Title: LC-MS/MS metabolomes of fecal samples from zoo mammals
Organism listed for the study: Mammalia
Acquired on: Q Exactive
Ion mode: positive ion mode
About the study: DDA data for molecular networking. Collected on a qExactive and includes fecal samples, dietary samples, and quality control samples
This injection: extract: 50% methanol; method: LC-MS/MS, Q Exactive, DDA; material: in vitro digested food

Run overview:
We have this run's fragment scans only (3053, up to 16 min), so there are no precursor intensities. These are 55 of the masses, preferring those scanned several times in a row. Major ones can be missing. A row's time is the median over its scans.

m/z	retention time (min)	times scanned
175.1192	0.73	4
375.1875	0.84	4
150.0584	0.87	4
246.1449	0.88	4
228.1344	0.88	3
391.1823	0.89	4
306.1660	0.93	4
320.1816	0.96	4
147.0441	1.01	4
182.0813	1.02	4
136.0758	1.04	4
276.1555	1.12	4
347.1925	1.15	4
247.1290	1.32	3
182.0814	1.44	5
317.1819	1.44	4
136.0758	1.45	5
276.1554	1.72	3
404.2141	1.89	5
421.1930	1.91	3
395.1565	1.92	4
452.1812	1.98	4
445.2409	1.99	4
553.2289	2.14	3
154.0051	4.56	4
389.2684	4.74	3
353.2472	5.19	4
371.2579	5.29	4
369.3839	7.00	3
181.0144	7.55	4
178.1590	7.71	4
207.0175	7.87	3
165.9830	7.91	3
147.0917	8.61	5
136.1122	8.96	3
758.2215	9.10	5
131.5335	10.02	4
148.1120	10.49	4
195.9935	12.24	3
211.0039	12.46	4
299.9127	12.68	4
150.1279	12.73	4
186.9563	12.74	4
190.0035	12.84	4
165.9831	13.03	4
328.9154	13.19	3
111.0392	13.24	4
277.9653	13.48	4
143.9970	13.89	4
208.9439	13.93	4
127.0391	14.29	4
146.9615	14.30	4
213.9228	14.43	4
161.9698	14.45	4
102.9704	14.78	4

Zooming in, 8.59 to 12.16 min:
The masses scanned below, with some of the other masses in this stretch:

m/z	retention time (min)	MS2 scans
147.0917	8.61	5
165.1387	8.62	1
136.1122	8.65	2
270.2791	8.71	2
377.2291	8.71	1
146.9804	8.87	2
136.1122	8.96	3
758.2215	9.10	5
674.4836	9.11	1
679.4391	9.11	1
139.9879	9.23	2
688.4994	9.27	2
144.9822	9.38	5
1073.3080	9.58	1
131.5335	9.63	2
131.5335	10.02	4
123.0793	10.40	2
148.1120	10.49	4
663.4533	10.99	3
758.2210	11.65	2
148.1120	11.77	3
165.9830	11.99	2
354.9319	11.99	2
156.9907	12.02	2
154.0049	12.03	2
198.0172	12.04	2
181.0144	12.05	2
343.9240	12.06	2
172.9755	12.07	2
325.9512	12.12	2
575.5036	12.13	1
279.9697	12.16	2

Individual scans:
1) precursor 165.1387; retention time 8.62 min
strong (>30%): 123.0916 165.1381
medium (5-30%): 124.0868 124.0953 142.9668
Tentative composition C10H17N2+. Estimated probability 0.84.
Peak assignments: 165.1381 = precursor | 123.0916 = C7H11N2+ (loss of C3H6)

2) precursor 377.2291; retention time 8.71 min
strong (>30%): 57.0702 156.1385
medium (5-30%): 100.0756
Low-mass fragments fit 156.1385 C9H18NO+, 100.0756 C5H10NO+, 57.0702 C4H9+.

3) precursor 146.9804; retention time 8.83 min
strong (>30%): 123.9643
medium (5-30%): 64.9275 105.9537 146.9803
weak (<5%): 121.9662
Probably not a sample metabolite as such: magnesium adduct ion, MgC2H4N2O2Cl+. Estimated probability 0.69.

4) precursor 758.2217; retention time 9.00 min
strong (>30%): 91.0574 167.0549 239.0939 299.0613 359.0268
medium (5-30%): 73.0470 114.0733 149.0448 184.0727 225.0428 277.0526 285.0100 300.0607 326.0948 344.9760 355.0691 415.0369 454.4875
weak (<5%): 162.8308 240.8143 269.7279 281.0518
Likely siloxane background ion. Estimated probability 0.95.

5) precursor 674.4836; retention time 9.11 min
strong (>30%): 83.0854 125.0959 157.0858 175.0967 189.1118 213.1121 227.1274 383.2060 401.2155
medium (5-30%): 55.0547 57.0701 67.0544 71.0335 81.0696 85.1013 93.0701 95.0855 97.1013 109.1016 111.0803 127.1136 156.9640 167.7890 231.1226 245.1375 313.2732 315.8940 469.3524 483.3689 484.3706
Tentative composition C36H68NO10+.
Peak assignments: 483.3689 = C28H51O6+ | 469.3524 = C27H49O6+ | 401.2155 = C20H33O8+ | 313.2732 = C19H37O3+ | 245.1375 = C12H21O5+ | 231.1226 = C11H19O5+ | 227.1274 = C12H19O4+ | 213.1121 = C11H17O4+ | 189.1118 = C9H17O4+ | 175.0967 = C8H15O4+ | 157.0858 = C8H13O3+ | 125.0959 = C8H13O+ | 111.0803 = C7H11O+ | 109.1016 = C8H13+ | 97.1013 = C7H13+ | 95.0855 = C7H11+ | 93.0701 = C7H9+ | 85.1013 = C6H13+ | 83.0854 = C6H11+ | 81.0696 = C6H9+ | 67.0544 = C5H7+ | 57.0701 = C4H9+ | 55.0547 = C4H7+

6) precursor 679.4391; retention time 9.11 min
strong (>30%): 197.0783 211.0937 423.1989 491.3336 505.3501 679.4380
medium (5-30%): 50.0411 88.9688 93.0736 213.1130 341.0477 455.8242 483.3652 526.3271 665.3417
Tentative composition C36H64NaO10+.
Peak assignments: 679.4380 = precursor | 505.3501 = C28H50NaO6+ | 491.3336 = C27H48NaO6+ | 483.3652 = C26H52NaO6+ | 423.1989 = C20H32NaO8+ | 341.0477 = C12H14NaO10+ | 213.1130 = C11H17O4+ | 211.0937 = C9H16NaO4+ | 197.0783 = C8H14NaO4+

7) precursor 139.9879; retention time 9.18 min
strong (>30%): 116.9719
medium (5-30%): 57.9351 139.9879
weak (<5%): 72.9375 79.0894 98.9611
Likely inorganic or metal-containing ion. Estimated probability 0.80.

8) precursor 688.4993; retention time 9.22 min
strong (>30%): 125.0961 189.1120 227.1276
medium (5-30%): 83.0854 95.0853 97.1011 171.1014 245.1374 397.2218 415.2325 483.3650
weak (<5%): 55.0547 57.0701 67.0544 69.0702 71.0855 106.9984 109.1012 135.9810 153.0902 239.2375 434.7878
Tentative composition C37H70NO10+.
Peak assignments: 415.2325 = C21H35O8+ | 245.1374 = C12H21O5+ | 227.1276 = C12H19O4+ | 189.1120 = C9H17O4+ | 171.1014 = C9H15O3+ | 125.0961 = C8H13O+ | 109.1012 = C8H13+ | 97.1011 = C7H13+ | 95.0853 = C7H11+ | 83.0854 = C6H11+

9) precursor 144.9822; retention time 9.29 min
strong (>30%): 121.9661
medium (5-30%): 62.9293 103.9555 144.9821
Likely inorganic or metal-containing ion. Estimated probability 0.80.

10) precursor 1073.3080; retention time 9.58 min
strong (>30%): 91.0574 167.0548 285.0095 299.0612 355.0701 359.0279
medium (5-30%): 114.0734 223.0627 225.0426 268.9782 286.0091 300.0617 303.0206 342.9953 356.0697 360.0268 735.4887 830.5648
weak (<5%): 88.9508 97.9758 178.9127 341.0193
Likely siloxane background ion. Estimated probability 0.95.

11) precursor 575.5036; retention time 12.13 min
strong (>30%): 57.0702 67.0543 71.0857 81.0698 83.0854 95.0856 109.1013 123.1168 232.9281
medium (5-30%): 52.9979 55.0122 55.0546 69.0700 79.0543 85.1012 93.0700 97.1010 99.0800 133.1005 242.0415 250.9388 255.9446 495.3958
Likely formula C37H68O5 ([M+H-H2O]+, ion C37H67O4+). Estimated probability 0.91. Likely class: Glycerolipids.
Peak assignments: 133.1005 = C10H13+ | 123.1168 = C9H15+ | 109.1013 = C8H13+ | 99.0800 = C6H11O+ | 97.1010 = C7H13+ | 95.0856 = C7H11+ | 93.0700 = C7H9+ | 85.1012 = C6H13+ | 83.0854 = C6H11+ | 81.0698 = C6H9+ | 79.0543 = C6H7+ | 71.0857 = C5H11+ | 69.0700 = C5H9+ | 67.0543 = C5H7+ | 57.0702 = C4H9+ | 55.0546 = C4H7+

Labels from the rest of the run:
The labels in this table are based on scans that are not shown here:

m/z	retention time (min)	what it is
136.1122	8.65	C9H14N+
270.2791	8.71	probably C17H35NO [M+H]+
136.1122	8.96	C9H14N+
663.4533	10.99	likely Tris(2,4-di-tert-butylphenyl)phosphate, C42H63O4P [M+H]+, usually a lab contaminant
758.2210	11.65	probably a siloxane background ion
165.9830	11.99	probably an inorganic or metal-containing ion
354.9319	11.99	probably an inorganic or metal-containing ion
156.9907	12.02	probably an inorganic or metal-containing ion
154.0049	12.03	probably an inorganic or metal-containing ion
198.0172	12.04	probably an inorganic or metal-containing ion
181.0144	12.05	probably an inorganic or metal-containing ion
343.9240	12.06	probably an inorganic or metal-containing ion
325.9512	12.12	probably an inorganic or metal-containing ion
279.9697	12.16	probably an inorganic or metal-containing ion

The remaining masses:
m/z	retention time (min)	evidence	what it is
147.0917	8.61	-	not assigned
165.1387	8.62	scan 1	tentatively C10H17N2+
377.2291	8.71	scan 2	not assigned
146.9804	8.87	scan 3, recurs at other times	probably a magnesium adduct ion (perhaps background, or a peak's tail)
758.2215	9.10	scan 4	probably a siloxane background ion
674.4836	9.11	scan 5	tentatively C36H68NO10+
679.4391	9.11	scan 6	tentatively C36H64NaO10+
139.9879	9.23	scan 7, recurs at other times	probably an inorganic or metal-containing ion (perhaps background, or a peak's tail)
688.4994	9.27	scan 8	tentatively C37H70NO10+
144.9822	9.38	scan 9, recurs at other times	probably an inorganic or metal-containing ion (perhaps background, or a peak's tail)
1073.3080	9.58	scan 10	probably a siloxane background ion
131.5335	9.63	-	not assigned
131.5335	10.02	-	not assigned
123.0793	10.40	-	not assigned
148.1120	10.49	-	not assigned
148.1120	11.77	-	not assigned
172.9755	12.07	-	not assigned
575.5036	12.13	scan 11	probably C37H68O5 [M+H-H2O]+